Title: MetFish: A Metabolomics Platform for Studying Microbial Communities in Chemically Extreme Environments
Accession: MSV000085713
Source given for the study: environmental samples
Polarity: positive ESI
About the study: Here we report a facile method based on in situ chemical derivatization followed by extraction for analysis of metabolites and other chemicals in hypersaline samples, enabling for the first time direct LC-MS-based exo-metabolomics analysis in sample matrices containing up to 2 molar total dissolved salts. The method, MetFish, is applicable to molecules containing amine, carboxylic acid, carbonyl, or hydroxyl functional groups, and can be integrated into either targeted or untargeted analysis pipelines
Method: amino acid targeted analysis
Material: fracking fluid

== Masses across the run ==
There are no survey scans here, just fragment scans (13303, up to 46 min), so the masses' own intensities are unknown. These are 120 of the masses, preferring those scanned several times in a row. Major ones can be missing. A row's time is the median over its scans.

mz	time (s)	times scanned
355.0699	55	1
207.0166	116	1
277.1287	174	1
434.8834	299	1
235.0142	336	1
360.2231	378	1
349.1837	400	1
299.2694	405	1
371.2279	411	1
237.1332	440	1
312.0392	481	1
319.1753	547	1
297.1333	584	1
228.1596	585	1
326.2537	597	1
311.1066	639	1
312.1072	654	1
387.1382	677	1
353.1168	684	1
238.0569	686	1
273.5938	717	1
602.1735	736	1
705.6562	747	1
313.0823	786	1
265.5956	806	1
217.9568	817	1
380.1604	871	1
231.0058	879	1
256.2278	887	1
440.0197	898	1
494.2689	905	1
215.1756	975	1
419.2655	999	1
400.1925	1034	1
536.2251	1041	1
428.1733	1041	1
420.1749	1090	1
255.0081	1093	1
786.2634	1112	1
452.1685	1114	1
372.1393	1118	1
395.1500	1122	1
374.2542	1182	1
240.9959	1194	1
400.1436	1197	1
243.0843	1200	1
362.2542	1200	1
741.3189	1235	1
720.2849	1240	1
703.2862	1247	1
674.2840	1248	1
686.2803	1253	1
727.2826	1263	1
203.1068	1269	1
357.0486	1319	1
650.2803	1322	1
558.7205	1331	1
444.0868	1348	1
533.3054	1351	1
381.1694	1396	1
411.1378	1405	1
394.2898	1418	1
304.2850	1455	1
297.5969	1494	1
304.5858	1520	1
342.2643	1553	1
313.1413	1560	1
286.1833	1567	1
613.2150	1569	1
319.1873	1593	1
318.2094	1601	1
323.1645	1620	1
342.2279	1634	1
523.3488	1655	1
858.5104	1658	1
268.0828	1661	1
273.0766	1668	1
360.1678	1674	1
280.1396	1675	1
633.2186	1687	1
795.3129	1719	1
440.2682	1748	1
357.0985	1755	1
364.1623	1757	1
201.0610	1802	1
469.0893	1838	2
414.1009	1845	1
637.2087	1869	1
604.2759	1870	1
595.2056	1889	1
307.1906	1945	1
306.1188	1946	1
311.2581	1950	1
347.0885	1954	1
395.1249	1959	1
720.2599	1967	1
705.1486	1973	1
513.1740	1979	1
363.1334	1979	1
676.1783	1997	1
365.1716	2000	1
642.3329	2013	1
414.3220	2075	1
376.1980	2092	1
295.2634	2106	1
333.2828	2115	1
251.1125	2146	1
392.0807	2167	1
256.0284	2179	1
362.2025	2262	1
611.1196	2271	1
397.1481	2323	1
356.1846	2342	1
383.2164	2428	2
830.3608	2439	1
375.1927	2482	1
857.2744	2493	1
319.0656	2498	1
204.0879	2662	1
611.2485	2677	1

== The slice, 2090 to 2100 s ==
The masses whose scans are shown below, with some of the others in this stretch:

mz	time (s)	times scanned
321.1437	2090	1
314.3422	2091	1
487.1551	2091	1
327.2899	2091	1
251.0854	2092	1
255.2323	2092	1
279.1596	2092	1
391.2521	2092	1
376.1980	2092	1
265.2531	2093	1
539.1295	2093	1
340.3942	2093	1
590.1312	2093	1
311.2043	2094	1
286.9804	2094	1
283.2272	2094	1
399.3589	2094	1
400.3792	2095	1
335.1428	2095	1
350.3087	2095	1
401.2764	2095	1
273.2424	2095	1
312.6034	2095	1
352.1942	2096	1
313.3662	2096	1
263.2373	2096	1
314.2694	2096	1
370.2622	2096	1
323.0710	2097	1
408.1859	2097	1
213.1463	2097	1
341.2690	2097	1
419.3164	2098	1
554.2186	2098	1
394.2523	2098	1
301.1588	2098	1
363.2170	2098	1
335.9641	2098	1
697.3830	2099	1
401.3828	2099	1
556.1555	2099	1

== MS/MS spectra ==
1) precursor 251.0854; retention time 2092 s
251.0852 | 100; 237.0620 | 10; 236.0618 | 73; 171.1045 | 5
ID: Dansylamide, CN(C)c1cccc2c(S(N)(=O)=O)cccc12 or a close isomer (C12H14N2O2S, [M+H]+).
Possible structures for C12H14N2O2S [M+H]+ (probability):
- Dansylamide, CN(C)c1cccc2c(S(N)(=O)=O)cccc12, p=24%
- none of these, p=76%
Peaks:
- 236.0618 C11H12N2O2S+•
- 251.0852 precursor

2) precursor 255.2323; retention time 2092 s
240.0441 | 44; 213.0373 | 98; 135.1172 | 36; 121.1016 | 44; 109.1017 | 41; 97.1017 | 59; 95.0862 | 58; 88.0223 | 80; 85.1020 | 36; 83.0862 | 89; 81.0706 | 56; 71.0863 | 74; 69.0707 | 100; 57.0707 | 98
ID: Composition C16H31O2+; not identified further.
Peaks:
- 57.0707 C4H9+
- 69.0707 C5H9+
- 71.0863 C5H11+
- 81.0706 C6H9+
- 83.0862 C6H11+
- 85.1020 C6H13+
- 95.0862 C7H11+
- 97.1017 C7H13+
- 109.1017 C8H13+
- 121.1016 C9H13+
- 135.1172 C10H15+

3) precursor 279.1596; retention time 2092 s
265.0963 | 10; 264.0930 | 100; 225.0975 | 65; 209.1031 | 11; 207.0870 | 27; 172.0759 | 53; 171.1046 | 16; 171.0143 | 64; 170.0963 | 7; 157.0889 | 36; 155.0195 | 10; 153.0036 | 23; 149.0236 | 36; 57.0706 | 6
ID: Likely formula C16H22O4 ([M+H]+, ion C16H23O4+).

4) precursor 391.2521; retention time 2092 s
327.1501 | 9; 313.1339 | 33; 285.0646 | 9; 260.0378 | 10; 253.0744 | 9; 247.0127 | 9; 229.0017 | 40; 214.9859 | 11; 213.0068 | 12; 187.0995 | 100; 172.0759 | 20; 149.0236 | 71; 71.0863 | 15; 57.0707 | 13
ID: Small ions: 71.0863 C5H11+, 57.0707 C4H9+.

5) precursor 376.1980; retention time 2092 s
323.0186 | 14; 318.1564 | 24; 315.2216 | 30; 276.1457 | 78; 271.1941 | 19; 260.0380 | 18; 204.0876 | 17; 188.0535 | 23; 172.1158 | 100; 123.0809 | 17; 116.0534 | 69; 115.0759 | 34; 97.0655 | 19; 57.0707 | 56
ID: Small ions: 123.0809 C8H11O+, 115.0759 C6H11O2+, 97.0655 C6H9O+, 57.0707 C4H9+. Candidate ion formulas, none certain: C18H34NO3S2+ 0.08.

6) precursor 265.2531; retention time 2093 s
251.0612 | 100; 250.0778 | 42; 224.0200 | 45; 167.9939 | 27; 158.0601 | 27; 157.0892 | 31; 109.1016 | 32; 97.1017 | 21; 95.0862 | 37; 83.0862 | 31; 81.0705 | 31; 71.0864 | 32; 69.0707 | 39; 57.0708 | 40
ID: Composition C18H33O+; not identified further.
Peaks:
- 57.0708 C4H9+
- 69.0707 C5H9+
- 71.0864 C5H11+
- 81.0705 C6H9+
- 83.0862 C6H11+
- 95.0862 C7H11+
- 97.1017 C7H13+
- 109.1016 C8H13+

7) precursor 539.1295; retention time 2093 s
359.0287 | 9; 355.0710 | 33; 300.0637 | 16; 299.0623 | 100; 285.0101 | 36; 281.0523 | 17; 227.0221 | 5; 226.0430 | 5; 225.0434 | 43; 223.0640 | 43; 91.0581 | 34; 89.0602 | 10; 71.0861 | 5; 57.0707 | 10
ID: Small ions: 89.0602 C4H9O2+, 57.0707 C4H9+.

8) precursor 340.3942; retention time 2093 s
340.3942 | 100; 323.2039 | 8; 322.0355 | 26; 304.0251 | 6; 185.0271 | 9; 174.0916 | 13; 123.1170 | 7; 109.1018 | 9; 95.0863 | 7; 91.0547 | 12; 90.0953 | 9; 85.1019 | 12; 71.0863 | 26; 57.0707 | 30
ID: Tentative composition C23H50N+.

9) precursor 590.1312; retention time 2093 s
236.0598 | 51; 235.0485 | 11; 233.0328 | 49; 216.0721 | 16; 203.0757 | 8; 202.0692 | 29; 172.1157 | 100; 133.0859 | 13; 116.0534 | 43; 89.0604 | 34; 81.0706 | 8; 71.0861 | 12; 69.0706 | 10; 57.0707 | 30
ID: Small ions: 89.0604 C4H9O2+, 81.0706 C6H9+, 71.0861 C5H11+, 69.0706 C5H9+, 57.0707 C4H9+.

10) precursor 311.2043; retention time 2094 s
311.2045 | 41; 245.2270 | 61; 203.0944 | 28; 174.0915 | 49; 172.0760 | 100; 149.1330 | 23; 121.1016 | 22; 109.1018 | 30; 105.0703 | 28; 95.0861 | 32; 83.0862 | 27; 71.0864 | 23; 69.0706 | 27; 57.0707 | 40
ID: Small ions: 149.1330 C11H17+, 121.1016 C9H13+, 109.1018 C8H13+, 105.0703 C8H9+, 95.0861 C7H11+, 83.0862 C6H11+, 71.0864 C5H11+, 69.0706 C5H9+, 57.0707 C4H9+.

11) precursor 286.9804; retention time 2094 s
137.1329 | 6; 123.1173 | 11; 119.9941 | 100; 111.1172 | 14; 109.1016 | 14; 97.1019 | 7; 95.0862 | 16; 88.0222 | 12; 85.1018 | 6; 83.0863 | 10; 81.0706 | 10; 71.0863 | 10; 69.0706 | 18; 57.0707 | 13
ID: Small ions: 85.1018 C6H13+, 83.0863 C6H11+, 81.0706 C6H9+, 71.0863 C5H11+, 69.0706 C5H9+, 57.0707 C4H9+.

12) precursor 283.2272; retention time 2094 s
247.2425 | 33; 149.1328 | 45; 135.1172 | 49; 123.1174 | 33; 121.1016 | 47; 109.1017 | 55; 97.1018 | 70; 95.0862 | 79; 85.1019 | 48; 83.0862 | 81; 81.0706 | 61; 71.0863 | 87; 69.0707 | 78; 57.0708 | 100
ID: Composition C17H31O3+; not identified further.
Peaks:
- 57.0708 C4H9+
- 69.0707 C5H9+
- 71.0863 C5H11+
- 81.0706 C6H9+
- 83.0862 C6H11+
- 85.1019 C6H13+
- 95.0862 C7H11+
- 97.1018 C7H13+
- 109.1017 C8H13+
- 121.1016 C9H13+
- 123.1174 C9H15+
- 135.1172 C10H15+
- 149.1328 C11H17+

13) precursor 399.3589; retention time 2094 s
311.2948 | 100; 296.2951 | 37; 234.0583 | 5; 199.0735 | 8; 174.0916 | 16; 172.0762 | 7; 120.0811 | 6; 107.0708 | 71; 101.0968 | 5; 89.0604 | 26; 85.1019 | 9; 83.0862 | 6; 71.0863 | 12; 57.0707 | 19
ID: Likely formula C23H46N2O3 ([M+H]+, ion C23H47N2O3+).
Peaks:
- 57.0707 C4H9+
- 71.0863 C5H11+
- 83.0862 C6H11+
- 85.1019 C6H13+
- 101.0968 C6H13O+
- 107.0708 C4H11O3+
- 120.0811 C8H10N+
- 296.2951 C19H38NO+
- 311.2948 C20H39O2+ loss of C3H8N2O

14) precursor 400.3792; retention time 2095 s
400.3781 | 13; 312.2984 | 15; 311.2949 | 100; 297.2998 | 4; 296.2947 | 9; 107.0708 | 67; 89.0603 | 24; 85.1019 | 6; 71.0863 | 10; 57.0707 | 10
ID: Composition C24H50NO3+; not identified further.
Possible structures for C24H50NO3 [M]+ (probability):
- 2-hydroxyethyl-dimethyl-(2-octadecanoyloxyethyl)azanium, CCCCCCCCCCCCCCCCCC(=O)OCC[N+](C)(C)CCO, p=37%
- none of these, p=63%
Peaks:
- 57.0707 C4H9+
- 71.0863 C5H11+
- 85.1019 C6H13+
- 107.0708 C4H11O3+
- 311.2949 C20H39O2+ loss of C4H11NO
- 400.3781 precursor

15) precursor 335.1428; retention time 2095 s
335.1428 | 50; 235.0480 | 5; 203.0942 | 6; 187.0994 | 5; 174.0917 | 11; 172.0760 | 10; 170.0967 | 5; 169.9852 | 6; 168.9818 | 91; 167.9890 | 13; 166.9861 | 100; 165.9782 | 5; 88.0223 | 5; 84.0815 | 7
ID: Likely calcium adduct ion: CaC11H27N4O3S+.

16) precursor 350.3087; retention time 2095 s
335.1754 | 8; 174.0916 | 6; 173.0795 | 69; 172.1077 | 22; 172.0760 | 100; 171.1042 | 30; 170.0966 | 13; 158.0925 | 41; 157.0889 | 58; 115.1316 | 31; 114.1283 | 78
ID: Small ions: 114.1283 C7H16N+.

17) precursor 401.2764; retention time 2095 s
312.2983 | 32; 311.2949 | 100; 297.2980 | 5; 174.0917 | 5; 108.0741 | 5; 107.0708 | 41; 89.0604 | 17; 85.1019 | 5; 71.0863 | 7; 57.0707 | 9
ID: Small ions: 107.0708 C4H11O3+, 89.0604 C4H9O2+, 71.0863 C5H11+, 57.0707 C4H9+.

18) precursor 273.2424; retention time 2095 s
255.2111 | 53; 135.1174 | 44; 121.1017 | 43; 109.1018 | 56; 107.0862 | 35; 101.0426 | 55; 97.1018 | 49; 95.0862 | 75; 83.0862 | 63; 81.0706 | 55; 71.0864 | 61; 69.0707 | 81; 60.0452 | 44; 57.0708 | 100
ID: Likely formula C16H32O3 ([M+H]+, ion C16H33O3+).
Peaks:
- 57.0708 C4H9+
- 69.0707 C5H9+
- 71.0864 C5H11+
- 81.0706 C6H9+
- 83.0862 C6H11+
- 95.0862 C7H11+
- 97.1018 C7H13+
- 107.0862 C8H11+
- 109.1018 C8H13+
- 121.1017 C9H13+
- 135.1174 C10H15+

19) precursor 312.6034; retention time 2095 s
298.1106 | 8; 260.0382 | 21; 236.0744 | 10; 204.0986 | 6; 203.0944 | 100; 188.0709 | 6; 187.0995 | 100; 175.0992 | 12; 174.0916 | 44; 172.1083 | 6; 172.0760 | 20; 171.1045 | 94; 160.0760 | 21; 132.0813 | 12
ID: Not annotated.

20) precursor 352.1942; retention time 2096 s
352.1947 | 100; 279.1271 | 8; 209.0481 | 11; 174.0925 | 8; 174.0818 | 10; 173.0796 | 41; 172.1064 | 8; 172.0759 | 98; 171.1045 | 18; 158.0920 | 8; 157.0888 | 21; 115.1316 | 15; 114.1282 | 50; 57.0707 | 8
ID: Small ions: 114.1282 C7H16N+, 57.0707 C4H9+.

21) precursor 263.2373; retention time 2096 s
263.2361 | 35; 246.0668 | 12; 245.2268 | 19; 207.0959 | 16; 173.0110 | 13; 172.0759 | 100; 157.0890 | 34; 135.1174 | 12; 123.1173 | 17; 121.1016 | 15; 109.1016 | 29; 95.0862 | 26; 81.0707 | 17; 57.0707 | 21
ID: Composition C18H31O+; not identified further.
Peaks:
- 57.0707 C4H9+
- 81.0707 C6H9+
- 95.0862 C7H11+
- 109.1016 C8H13+
- 121.1016 C9H13+
- 123.1173 C9H15+
- 135.1174 C10H15+
- 245.2268 C18H29+ loss of H2O
- 263.2361 precursor

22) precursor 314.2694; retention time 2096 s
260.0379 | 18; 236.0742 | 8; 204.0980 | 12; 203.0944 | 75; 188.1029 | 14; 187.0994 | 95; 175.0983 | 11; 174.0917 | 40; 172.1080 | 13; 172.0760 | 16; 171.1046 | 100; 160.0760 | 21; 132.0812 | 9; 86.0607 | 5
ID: Tentative composition C18H36NO3+. Much of the strong signal is not assigned to this ion.

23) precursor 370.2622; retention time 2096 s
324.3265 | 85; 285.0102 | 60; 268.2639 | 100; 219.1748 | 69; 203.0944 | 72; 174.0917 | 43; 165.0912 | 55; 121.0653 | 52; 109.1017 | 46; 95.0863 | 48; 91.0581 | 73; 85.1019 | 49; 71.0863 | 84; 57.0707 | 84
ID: Small ions: 121.0653 C8H9O+, 109.1017 C8H13+, 95.0863 C7H11+, 85.1019 C6H13+, 71.0863 C5H11+, 57.0707 C4H9+.

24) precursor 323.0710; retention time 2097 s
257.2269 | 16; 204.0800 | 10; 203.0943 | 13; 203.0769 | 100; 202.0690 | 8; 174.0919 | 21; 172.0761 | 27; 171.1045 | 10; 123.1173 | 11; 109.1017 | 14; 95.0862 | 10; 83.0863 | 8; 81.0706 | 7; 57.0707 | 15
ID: Small ions: 109.1017 C8H13+, 95.0862 C7H11+, 83.0863 C6H11+, 81.0706 C6H9+, 57.0707 C4H9+. Candidate ion formulas, none certain: C14H15N2O5S+ 0.16.

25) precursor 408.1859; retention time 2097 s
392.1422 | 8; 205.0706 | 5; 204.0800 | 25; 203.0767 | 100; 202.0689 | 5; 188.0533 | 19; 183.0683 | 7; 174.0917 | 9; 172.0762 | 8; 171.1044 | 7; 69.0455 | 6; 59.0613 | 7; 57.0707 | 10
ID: Small ions: 69.0455 C3H5N2+, 59.0613 C2H7N2+, 57.0707 C4H9+.

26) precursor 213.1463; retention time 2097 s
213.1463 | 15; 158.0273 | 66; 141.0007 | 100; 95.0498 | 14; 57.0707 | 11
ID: Small ions: 57.0707 C4H9+.

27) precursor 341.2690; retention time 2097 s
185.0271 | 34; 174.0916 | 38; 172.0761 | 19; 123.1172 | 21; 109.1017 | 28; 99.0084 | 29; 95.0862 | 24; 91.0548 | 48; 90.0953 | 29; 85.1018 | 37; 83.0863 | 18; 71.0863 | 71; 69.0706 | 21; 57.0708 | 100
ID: Likely formula C20H36O4 ([M+H]+, ion C20H37O4+).
Peaks:
- 57.0708 C4H9+
- 69.0706 C5H9+
- 71.0863 C5H11+
- 83.0863 C6H11+
- 85.1018 C6H13+
- 91.0548 C7H7+
- 95.0862 C7H11+
- 99.0084 C4H3O3+
- 109.1017 C8H13+
- 123.1172 C9H15+

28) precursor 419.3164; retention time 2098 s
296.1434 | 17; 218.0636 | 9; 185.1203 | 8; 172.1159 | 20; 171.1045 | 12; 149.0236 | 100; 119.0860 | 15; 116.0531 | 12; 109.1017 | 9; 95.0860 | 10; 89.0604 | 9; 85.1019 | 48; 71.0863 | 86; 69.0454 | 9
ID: Likely formula C26H42O4 ([M+H]+, ion C26H43O4+). Class: Benzene and substituted derivatives.
Possible structures for C26H42O4 [M+H]+ (probability):
- Maxacalcitol, C=C1C(=CC=C2CCCC3(C)C2CCC3C(C)OCCC(C)(C)O)CC(O)CC1O, p=32%
- Diisononyl phthalate, CC(C)CCCCCCOC(=O)c1ccccc1C(=O)OCCCCCCC(C)C, p=12%
- Octyl decyl phthalate, CCCCCCCCCCOC(=O)c1ccccc1C(=O)OCCCCCCCC, p=6%
- bis(2-ethylheptyl) benzene-1,2-dicarboxylate, CCCCCC(CC)COC(=O)c1ccccc1C(=O)OCC(CC)CCCCC, p=3%
- none of these, p=47%
Peaks:
- 71.0863 C5H11+
- 85.1019 C6H13+
- 95.0860 C7H11+
- 109.1017 C8H13+
- 119.0860 C9H11+
- 149.0236 C8H5O3+

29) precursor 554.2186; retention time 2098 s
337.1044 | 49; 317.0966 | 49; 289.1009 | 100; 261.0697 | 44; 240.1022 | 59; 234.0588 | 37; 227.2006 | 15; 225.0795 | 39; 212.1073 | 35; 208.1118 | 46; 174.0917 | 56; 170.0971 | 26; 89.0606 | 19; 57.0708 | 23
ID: Small ions: 89.0606 C4H9O2+, 57.0708 C4H9+.

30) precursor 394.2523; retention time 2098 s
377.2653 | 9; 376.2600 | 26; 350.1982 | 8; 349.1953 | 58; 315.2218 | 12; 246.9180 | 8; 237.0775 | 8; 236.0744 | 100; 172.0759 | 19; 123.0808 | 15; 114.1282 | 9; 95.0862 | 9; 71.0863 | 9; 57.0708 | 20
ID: Precursor loses C2H7N to 349.1953. Small ions: 114.1282 C7H16N+, 95.0862 C7H11+, 71.0863 C5H11+, 57.0708 C4H9+. Candidate ion formulas, none certain: C21H36N3O2S+ 0.22.

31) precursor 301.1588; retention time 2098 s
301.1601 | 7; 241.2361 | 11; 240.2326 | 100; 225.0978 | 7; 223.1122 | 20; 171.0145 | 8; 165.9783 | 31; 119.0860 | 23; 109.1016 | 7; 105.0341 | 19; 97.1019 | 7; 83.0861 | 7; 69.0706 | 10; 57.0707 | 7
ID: Precursor loses C6H6 to 223.1122. Small ions: 119.0860 C9H11+, 109.1016 C8H13+, 97.1019 C7H13+, 83.0861 C6H11+, 69.0706 C5H9+, 57.0707 C4H9+.

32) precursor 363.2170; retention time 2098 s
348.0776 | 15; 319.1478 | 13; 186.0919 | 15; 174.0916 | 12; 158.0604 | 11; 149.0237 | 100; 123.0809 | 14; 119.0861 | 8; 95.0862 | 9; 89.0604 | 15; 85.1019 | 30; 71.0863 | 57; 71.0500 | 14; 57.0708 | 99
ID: Likely formula C21H30O5 ([M+H]+, ion C21H31O5+).
Peaks:
- 57.0708 C4H9+
- 71.0500 C4H7O+
- 71.0863 C5H11+
- 85.1019 C6H13+
- 95.0862 C7H11+
- 119.0861 C9H11+
- 123.0809 C8H11O+
- 149.0237 C8H5O3+

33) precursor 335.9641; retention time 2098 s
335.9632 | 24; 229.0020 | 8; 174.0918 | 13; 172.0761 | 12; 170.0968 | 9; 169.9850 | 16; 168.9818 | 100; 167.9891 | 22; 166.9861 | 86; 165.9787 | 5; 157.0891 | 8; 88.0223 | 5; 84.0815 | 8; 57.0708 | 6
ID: Small ions: 84.0815 C5H10N+, 57.0708 C4H9+.

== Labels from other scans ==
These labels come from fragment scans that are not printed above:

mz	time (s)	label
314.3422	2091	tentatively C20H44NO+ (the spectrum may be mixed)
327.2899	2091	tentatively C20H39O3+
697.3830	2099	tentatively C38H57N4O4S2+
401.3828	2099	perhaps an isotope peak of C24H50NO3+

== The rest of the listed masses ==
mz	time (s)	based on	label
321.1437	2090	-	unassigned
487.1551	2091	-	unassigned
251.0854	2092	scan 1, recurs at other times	Dansylamide or an isomer, C12H14N2O2S [M+H]+ (perhaps background, or a peak's tail)
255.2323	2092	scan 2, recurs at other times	C16H31O2+ (perhaps background, or a peak's tail)
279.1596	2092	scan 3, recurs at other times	probably C16H22O4 [M+H]+ (perhaps background, or a peak's tail)
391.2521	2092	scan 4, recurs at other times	unassigned (perhaps background, or a peak's tail)
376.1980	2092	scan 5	unassigned
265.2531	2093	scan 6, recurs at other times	C18H33O+ (perhaps background, or a peak's tail)
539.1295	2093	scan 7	unassigned
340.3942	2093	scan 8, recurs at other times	tentatively C23H50N+ (perhaps background, or a peak's tail)
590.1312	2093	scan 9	unassigned
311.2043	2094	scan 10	unassigned
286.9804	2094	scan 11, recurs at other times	unassigned (perhaps background, or a peak's tail)
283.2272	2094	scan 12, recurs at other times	C17H31O3+ (perhaps background, or a peak's tail)
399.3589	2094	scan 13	probably C23H46N2O3 [M+H]+
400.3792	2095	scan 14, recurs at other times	C24H50NO3+ (perhaps background, or a peak's tail)
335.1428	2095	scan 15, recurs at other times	probably a calcium adduct ion (perhaps background, or a peak's tail)
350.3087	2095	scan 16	unassigned
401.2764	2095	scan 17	unassigned
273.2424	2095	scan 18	probably C16H32O3 [M+H]+
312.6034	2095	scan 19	unassigned
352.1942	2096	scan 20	unassigned
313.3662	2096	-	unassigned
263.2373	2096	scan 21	C18H31O+
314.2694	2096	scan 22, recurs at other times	tentatively C18H36NO3+ (the spectrum may be mixed) (perhaps background, or a peak's tail)
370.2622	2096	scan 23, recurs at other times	unassigned (perhaps background, or a peak's tail)
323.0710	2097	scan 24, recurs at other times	unassigned (perhaps background, or a peak's tail)
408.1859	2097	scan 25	unassigned
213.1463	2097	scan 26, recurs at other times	unassigned (perhaps background, or a peak's tail)
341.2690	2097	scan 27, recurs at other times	probably C20H36O4 [M+H]+ (perhaps background, or a peak's tail)
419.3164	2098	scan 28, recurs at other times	probably C26H42O4 [M+H]+ (perhaps background, or a peak's tail)
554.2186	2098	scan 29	unassigned
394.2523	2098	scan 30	unassigned
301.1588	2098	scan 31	unassigned
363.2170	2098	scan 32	probably C21H30O5 [M+H]+
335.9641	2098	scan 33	unassigned
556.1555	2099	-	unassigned